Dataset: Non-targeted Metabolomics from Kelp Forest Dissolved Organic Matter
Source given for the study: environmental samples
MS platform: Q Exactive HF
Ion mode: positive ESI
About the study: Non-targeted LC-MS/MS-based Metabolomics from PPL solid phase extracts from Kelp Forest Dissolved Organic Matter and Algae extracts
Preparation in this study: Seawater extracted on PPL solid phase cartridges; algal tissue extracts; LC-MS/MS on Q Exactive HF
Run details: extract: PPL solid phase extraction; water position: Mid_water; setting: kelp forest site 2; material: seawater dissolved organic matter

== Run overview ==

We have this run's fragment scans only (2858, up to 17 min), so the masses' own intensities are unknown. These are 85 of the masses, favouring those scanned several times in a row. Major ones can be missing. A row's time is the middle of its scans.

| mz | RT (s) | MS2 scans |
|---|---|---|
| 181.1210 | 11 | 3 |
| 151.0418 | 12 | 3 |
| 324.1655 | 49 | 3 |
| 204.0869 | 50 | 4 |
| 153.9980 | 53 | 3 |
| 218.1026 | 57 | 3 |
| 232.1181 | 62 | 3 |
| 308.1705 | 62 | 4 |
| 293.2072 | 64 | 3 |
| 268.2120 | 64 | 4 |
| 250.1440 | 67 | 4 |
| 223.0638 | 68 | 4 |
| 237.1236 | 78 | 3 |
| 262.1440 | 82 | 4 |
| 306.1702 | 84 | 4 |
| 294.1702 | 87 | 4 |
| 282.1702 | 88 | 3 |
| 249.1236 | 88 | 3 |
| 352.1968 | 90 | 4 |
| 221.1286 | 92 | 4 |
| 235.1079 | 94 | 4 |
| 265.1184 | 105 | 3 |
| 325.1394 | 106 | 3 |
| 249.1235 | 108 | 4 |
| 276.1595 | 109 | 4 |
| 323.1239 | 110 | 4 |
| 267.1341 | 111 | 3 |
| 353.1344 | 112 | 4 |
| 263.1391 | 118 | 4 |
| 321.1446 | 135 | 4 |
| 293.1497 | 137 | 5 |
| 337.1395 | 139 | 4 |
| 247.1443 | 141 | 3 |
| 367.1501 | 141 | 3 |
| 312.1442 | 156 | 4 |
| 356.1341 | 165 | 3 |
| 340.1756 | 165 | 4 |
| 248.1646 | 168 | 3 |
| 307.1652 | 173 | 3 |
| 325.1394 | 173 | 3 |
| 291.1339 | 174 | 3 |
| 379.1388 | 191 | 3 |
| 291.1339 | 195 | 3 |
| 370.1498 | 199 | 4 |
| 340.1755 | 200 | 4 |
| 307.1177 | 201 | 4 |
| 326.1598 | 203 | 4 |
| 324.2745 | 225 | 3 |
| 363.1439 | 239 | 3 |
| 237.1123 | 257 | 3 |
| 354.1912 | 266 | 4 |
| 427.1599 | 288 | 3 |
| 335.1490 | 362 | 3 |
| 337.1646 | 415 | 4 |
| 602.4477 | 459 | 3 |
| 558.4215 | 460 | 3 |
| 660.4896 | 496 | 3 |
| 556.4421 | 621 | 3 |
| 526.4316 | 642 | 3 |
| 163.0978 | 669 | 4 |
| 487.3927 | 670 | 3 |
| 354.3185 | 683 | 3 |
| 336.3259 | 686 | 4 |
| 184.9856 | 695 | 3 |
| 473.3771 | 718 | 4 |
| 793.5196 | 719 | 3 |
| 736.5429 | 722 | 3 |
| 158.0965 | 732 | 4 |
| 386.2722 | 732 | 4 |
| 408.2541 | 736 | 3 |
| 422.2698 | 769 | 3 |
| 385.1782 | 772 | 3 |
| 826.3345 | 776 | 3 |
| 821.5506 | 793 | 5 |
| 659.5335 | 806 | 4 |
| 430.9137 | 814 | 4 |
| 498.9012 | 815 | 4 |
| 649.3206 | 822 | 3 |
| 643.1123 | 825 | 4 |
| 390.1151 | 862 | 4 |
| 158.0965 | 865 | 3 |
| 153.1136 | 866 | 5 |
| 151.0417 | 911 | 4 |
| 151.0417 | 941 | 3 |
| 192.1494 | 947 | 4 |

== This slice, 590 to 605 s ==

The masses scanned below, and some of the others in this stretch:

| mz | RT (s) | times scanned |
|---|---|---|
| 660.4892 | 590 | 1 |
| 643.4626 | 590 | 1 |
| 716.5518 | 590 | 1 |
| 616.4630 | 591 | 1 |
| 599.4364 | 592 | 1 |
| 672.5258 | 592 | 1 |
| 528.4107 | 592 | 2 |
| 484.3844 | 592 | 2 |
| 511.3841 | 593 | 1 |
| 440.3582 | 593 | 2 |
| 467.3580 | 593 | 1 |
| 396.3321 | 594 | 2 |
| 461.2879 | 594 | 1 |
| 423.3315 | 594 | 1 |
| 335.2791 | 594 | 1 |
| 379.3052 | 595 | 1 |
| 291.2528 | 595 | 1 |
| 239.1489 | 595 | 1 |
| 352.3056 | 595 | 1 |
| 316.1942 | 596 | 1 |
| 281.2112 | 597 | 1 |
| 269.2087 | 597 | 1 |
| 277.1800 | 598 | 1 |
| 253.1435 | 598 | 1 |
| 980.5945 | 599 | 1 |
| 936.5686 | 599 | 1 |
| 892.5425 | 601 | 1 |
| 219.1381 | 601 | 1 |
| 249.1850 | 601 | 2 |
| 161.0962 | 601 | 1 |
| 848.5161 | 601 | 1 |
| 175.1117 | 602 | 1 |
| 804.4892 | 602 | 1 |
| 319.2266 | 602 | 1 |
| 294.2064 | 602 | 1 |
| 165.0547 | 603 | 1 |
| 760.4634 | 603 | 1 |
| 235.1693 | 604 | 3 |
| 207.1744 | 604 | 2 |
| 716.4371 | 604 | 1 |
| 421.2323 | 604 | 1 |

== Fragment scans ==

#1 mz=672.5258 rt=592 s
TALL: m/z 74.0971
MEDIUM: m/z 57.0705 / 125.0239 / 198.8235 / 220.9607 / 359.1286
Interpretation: Best ion formula, uncertain: C34H74NO11+. This scan alone may not settle the call. Estimated probability 0.79.
Annotated peaks:
- 57.0705: C4H9+
- 125.0239: C6H5O3+

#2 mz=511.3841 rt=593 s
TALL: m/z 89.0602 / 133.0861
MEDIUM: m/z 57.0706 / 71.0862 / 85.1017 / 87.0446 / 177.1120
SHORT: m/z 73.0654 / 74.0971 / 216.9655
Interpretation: [M+H]+ of C26H54O9; a weak lead is CCCCCCCCCCOCCOCCOCCOCCOCCOCCOCCOCCO or something close to it. Estimated probability 0.62.
Annotated peaks:
- 57.0706: C4H9+
- 71.0862: C5H11+
- 85.1017: C6H13+
- 87.0446: C4H7O2+
- 89.0602: C4H9O2+
- 133.0861: C6H13O3+
- 177.1120: C8H17O4+

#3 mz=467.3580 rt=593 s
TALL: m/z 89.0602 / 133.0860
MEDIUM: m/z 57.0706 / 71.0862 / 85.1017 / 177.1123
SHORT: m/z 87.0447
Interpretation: [M+H]+ of C24H50O8; a weak lead is CCCCCCCCCCOCCOCCOCCOCCOCCOCCOCCO or something close to it. Estimated probability 0.56. Likely class: Organooxygen compounds.
Annotated peaks:
- 57.0706: C4H9+
- 71.0862: C5H11+
- 85.1017: C6H13+
- 87.0447: C4H7O2+
- 89.0602: C4H9O2+
- 133.0860: C6H13O3+
- 177.1123: C8H17O4+

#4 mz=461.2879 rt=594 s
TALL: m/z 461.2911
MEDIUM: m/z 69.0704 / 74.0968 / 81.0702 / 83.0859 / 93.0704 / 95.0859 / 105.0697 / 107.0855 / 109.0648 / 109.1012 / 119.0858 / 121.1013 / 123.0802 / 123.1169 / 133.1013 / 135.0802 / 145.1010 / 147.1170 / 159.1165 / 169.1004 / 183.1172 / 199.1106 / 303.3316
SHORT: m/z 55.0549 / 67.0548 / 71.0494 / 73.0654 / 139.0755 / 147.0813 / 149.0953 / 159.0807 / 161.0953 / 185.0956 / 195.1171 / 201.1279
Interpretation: C22H46KO7+; most likely C22H46O7 as [M+K]+. No structure assigned. Estimated probability 0.86. Likely class: Organooxygen compounds. This ion alone may not settle the call.
Annotated peaks:
- 55.0549: C4H7+
- 67.0548: C5H7+
- 69.0704: C5H9+
- 71.0494: C4H7O+
- 73.0654: C4H9O+
- 81.0702: C6H9+
- 83.0859: C6H11+
- 93.0704: C7H9+
- 95.0859: C7H11+
- 105.0697: C8H9+
- 107.0855: C8H11+
- 109.0648: C7H9O+
- 109.1012: C8H13+
- 119.0858: C9H11+
- 121.1013: C9H13+
- 123.0802: C8H11O+
- 123.1169: C9H15+
- 133.1013: C10H13+
- 135.0802: C9H11O+
- 139.0755: C8H11O2+
- 145.1010: C11H13+
- 147.0813: C10H11O+
- 147.1170: C11H15+
- 159.0807: C11H11O+
- 159.1165: C12H15+
- 169.1004: C8H18KO+
- 183.1172: C14H15+
- 199.1106: C9H20KO2+
- 201.1279: C14H17O+
- 461.2911: precursor

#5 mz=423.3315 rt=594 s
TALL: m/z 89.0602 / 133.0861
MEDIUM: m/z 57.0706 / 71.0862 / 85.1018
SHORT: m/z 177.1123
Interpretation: Elutes with scan 4, and the two masses fit one molecule, C22H46O7, as [M+K]+ there and [M+H]+ here. [M+H]+ of C22H46O7; a weak lead is CCCCCCCCCCOCCOCCOCCOCCOCCOCCO or something close to it. Estimated probability 0.60. Likely class: Organooxygen compounds.
Annotated peaks:
- 57.0706: C4H9+
- 71.0862: C5H11+
- 85.1018: C6H13+
- 89.0602: C4H9O2+
- 133.0861: C6H13O3+
- 177.1123: C8H17O4+

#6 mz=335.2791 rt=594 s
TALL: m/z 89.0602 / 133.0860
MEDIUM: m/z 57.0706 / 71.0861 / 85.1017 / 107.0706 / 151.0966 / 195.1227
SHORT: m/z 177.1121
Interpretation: [M+H]+ of C18H38O5; a weak lead is 2-[2-[2-(2-decoxyethoxy)ethoxy]ethoxy]ethanol, CCCCCCCCCCOCCOCCOCCOCCO or something close to it. Estimated probability 0.70.
Annotated peaks:
- 57.0706: C4H9+
- 71.0861: C5H11+
- 85.1017: C6H13+
- 107.0706: C4H11O3+
- 151.0966: C6H15O4+
- 195.1227: C8H19O5+

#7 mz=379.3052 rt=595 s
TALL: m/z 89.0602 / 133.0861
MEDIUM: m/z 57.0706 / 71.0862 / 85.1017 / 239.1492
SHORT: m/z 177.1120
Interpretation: [M+H]+ of C20H42O6; a weak lead is 2-[2-[2-[2-(2-decoxyethoxy)ethoxy]ethoxy]ethoxy]ethanol, CCCCCCCCCCOCCOCCOCCOCCOCCO or something close to it. Estimated probability 0.63. Likely class: Organooxygen compounds.
Annotated peaks:
- 57.0706: C4H9+
- 71.0862: C5H11+
- 85.1017: C6H13+
- 89.0602: C4H9O2+
- 133.0861: C6H13O3+
- 239.1492: C10H23O6+

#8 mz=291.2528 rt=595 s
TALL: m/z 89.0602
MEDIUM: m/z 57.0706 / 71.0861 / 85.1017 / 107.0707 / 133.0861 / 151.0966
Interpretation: [M+H]+ of C16H34O4; a weak lead is 2-[2-(2-decoxyethoxy)ethoxy]ethanol, CCCCCCCCCCOCCOCCOCCO or something close to it. Estimated probability 0.53. Likely class: Organooxygen compounds.
Annotated peaks:
- 57.0706: C4H9+
- 71.0861: C5H11+
- 85.1017: C6H13+
- 107.0707: C4H11O3+
- 151.0966: C6H15O4+

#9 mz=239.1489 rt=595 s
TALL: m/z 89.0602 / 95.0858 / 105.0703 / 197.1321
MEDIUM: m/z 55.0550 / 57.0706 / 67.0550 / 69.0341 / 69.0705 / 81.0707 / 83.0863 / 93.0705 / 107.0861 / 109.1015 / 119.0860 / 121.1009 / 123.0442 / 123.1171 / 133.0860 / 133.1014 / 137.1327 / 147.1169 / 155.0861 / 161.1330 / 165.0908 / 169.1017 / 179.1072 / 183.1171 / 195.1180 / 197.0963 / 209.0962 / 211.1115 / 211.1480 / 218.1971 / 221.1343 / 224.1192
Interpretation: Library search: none. No confident formula. By mass alone: 161.1330 C12H17+, 133.0860 C6H13O3+, 119.0860 C9H11+, 107.0861 C8H11+, 93.0705 C7H9+, 89.0602 C4H9O2+, 83.0863 C6H11+, 69.0705 C5H9+, 69.0341 C4H5O+. Commonly read as 133.0860 (polyethylene glycol unit), 89.0602 (polyethylene glycol unit), though other structures fit.

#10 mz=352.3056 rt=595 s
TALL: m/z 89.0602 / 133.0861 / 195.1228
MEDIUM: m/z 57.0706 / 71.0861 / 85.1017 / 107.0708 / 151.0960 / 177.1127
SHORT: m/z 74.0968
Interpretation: Comes out with scan 6, and together they fit one molecule, C18H38O5, as [M+H]+ there and [M+NH4]+ here. [M+NH4]+ of C18H38O5; a weak lead is 2-[2-[2-(2-decoxyethoxy)ethoxy]ethoxy]ethanol, CCCCCCCCCCOCCOCCOCCOCCO or something close to it. Estimated probability 0.58. Likely class: Organooxygen compounds.
Annotated peaks:
- 57.0706: C4H9+
- 71.0861: C5H11+
- 85.1017: C6H13+
- 107.0708: C4H11O3+
- 151.0960: C6H15O4+
- 195.1228: C8H19O5+

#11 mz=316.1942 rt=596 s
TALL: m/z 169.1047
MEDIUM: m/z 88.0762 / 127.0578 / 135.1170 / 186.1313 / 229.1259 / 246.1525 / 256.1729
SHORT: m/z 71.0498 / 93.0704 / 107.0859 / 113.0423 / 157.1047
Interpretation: C16H30NO3S+; most likely C16H29NO3S as [M+H]+. No structure assigned. Estimated probability 0.89. Likely class: Carboxylic acids and derivatives.
Annotated peaks:
- 88.0762: C4H10NO+
- 93.0704: C7H9+
- 113.0423: C6H9S+
- 127.0578: C7H11S+
- 135.1170: C10H15+
- 169.1047: C10H17S+
- 186.1313: C10H20NS+
- 229.1259: C12H21O2S+ loss of C4H9NO
- 246.1525: C12H24NO2S+ loss of C4H6O
- 256.1729: C14H26NOS+ loss of C2H4O2

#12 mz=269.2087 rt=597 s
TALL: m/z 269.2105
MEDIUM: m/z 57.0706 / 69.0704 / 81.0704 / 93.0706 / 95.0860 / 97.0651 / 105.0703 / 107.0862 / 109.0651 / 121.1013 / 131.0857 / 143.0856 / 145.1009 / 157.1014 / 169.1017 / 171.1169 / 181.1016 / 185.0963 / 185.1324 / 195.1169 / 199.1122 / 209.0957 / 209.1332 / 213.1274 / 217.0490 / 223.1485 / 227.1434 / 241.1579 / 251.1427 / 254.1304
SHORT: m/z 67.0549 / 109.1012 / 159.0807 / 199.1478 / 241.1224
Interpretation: Best ion formula, uncertain: C14H30NaO3+. This ion alone may not settle the call.

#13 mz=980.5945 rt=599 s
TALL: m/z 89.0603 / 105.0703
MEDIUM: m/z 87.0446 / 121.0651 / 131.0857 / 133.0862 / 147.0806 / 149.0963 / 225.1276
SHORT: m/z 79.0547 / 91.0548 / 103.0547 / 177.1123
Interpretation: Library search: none. No confident formula. By mass alone: 149.0963 C10H13O+, 147.0806 C10H11O+, 133.0862 C6H13O3+, 131.0857 C10H11+, 121.0651 C8H9O+, 105.0703 C8H9+, 89.0603 C4H9O2+, 87.0446 C4H7O2+. Commonly read as 133.0862 (polyethylene glycol unit), 89.0603 (polyethylene glycol unit), though other structures fit.

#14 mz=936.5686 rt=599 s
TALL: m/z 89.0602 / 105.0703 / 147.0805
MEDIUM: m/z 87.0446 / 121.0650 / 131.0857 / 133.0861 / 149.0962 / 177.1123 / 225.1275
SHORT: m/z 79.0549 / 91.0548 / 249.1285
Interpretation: Best ion formula, uncertain: C50H82NO15+. Estimated probability 0.53.
Annotated peaks:
- 87.0446: C4H7O2+
- 89.0602: C4H9O2+
- 91.0548: C7H7+
- 105.0703: C8H9+
- 121.0650: C8H9O+
- 131.0857: C10H11+
- 133.0861: C6H13O3+
- 147.0805: C10H11O+
- 149.0962: C10H13O+
- 177.1123: C8H17O4+
- 225.1275: C16H17O+

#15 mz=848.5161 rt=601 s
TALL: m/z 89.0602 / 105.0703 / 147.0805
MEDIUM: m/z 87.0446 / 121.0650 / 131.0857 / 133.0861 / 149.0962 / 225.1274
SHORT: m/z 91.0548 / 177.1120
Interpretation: C46H74NO13+; most likely C46H70O13 as [M+NH4]+. No structure assigned. Estimated probability 0.72.
Annotated peaks:
- 87.0446: C4H7O2+
- 105.0703: C8H9+
- 121.0650: C8H9O+
- 131.0857: C10H11+
- 147.0805: C10H11O+
- 149.0962: C10H13O+
- 225.1274: C16H17O+
Structure candidates for C46H70O13 [M+NH4]+, most likely first:
- 11% CC(OCCOCCOCCOCCOCCOCCOCCOCCOCCOCCOCCOCCOc1ccc(C(C)c2ccccc2)cc1)c1ccccc1 (in silico)
- 89% something else

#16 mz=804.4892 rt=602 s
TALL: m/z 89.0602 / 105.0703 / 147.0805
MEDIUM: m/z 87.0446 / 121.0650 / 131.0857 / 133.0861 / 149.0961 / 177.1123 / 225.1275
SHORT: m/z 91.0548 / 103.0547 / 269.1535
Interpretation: C44H70NO12+; most likely C44H66O12 as [M+NH4]+. No structure assigned. Estimated probability 0.71.
Annotated peaks:
- 87.0446: C4H7O2+
- 105.0703: C8H9+
- 121.0650: C8H9O+
- 131.0857: C10H11+
- 147.0805: C10H11O+
- 149.0961: C10H13O+
- 225.1275: C16H17O+

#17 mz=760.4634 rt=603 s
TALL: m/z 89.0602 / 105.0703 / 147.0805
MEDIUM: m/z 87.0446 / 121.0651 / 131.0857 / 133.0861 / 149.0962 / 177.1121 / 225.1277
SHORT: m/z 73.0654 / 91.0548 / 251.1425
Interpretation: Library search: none. No confident formula. By mass alone: 149.0962 C10H13O+, 147.0805 C10H11O+, 133.0861 C6H13O3+, 131.0857 C10H11+, 121.0651 C8H9O+, 105.0703 C8H9+, 89.0602 C4H9O2+, 87.0446 C4H7O2+. Commonly read as 133.0861 (polyethylene glycol unit), 89.0602 (polyethylene glycol unit), though other structures fit.

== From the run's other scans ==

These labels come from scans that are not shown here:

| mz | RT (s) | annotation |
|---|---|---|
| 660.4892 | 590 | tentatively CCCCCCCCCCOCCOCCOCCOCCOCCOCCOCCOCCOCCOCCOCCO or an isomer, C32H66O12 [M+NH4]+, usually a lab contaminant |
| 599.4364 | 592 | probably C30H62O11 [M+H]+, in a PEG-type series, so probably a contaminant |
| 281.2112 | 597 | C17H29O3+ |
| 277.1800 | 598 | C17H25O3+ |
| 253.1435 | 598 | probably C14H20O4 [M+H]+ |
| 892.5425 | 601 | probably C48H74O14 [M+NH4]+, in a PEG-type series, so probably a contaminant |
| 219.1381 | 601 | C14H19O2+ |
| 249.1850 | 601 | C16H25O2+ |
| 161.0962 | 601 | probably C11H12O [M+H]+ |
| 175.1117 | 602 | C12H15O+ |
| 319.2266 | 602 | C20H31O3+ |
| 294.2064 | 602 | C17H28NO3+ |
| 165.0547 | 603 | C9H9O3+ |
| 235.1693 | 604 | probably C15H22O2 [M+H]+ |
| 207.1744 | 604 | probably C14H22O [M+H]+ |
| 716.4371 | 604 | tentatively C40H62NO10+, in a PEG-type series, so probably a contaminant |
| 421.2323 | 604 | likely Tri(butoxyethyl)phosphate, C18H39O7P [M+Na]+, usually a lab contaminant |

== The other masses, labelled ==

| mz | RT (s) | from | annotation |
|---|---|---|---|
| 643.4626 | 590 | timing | probably [M+H]+ of the molecule that gives 660.4892 (tentatively CCCCCCCCCCOCCOCCOCCOCCOCCOCCOCCOCCOCCOCCOCCO or an isomer), usually a lab contaminant |
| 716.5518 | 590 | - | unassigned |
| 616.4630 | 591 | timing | probably [M+NH4]+ of the molecule that gives 599.4364 (C30H62O11), in a PEG-type series, so probably a contaminant |
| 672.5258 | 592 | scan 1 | tentatively C34H74NO11+ |
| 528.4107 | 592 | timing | probably [M+NH4]+ of the molecule that gives 511.3841 (tentatively CCCCCCCCCCOCCOCCOCCOCCOCCOCCOCCOCCO or an isomer), usually a lab contaminant |
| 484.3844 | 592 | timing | probably [M+NH4]+ of the molecule that gives 467.3580 (tentatively CCCCCCCCCCOCCOCCOCCOCCOCCOCCOCCO or an isomer), usually a lab contaminant |
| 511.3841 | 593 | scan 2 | tentatively CCCCCCCCCCOCCOCCOCCOCCOCCOCCOCCOCCO or an isomer, C26H54O9 [M+H]+, usually a lab contaminant |
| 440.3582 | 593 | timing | probably [M+NH4]+ of the molecule that gives 423.3315 (tentatively CCCCCCCCCCOCCOCCOCCOCCOCCOCCO or an isomer), usually a lab contaminant |
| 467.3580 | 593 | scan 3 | tentatively CCCCCCCCCCOCCOCCOCCOCCOCCOCCOCCO or an isomer, C24H50O8 [M+H]+, usually a lab contaminant |
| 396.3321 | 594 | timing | probably [M+NH4]+ of the molecule that gives 379.3052 (C20H42O6), usually a lab contaminant |
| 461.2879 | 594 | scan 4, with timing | probably [M+K]+ of the molecule that gives 423.3315 (tentatively CCCCCCCCCCOCCOCCOCCOCCOCCOCCO or an isomer), usually a lab contaminant |
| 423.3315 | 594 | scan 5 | tentatively CCCCCCCCCCOCCOCCOCCOCCOCCOCCO or an isomer, C22H46O7 [M+H]+, usually a lab contaminant |
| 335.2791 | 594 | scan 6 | tentatively 2-[2-[2-(2-decoxyethoxy)ethoxy]ethoxy]ethanol or an isomer, C18H38O5 [M+H]+, usually a lab contaminant |
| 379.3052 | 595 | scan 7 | tentatively 2-[2-[2-[2-(2-decoxyethoxy)ethoxy]ethoxy]ethoxy]ethanol or an isomer, C20H42O6 [M+H]+, usually a lab contaminant |
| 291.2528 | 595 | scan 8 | tentatively 2-[2-(2-decoxyethoxy)ethoxy]ethanol or an isomer, C16H34O4 [M+H]+, usually a lab contaminant |
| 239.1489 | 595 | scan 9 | unassigned |
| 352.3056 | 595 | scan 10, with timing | probably [M+NH4]+ of the molecule that gives 335.2791 (C18H38O5), usually a lab contaminant |
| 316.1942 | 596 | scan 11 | probably C16H29NO3S [M+H]+ |
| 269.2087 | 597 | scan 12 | tentatively C14H30NaO3+ |
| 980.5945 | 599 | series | probably an ethoxylated polymer, one of a series 44.026 Da apart in neutral mass |
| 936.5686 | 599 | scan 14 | tentatively C50H82NO15+, in a PEG-type series, so probably a contaminant |
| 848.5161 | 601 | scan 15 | probably C46H70O13 [M+NH4]+, in a PEG-type series, so probably a contaminant |
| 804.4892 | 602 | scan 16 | probably C44H66O12 [M+NH4]+, in a PEG-type series, so probably a contaminant |
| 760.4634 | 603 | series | probably an ethoxylated polymer, one of a series 44.026 Da apart in neutral mass |

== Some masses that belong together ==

- At 590 s, 2 masses probably come from one molecule, tentatively CCCCCCCCCCOCCOCCOCCOCCOCCOCCOCCOCCOCCOCCOCCO or an isomer (C32H66O12), usually a lab contaminant: 660.4892 [M+NH4]+ and 643.4626 [M+H]+.
- At 592 s, 2 masses probably come from one molecule, C30H62O11, in a PEG-type series, so probably a contaminant: 599.4364 [M+H]+ and 616.4630 [M+NH4]+.
- At 593 s, 2 masses probably come from one molecule, tentatively CCCCCCCCCCOCCOCCOCCOCCOCCOCCOCCOCCO or an isomer (C26H54O9), usually a lab contaminant: 511.3841 [M+H]+ and 528.4107 [M+NH4]+.
- At 593 s, 2 masses probably come from one molecule, tentatively CCCCCCCCCCOCCOCCOCCOCCOCCOCCOCCO or an isomer (C24H50O8), usually a lab contaminant: 467.3580 [M+H]+ and 484.3844 [M+NH4]+.
- At 594 s, 3 masses probably come from one molecule, tentatively CCCCCCCCCCOCCOCCOCCOCCOCCOCCO or an isomer (C22H46O7), usually a lab contaminant: 423.3315 [M+H]+, 440.3582 [M+NH4]+ and 461.2879 [M+K]+.
- At 594 s, 2 masses probably come from one molecule, tentatively 2-[2-[2-(2-decoxyethoxy)ethoxy]ethoxy]ethanol or an isomer (C18H38O5), usually a lab contaminant: 335.2791 [M+H]+ and 352.3056 [M+NH4]+.
- At 595 s, 2 masses probably come from one molecule, tentatively 2-[2-[2-[2-(2-decoxyethoxy)ethoxy]ethoxy]ethoxy]ethanol or an isomer (C20H42O6), usually a lab contaminant: 379.3052 [M+H]+ and 396.3321 [M+NH4]+.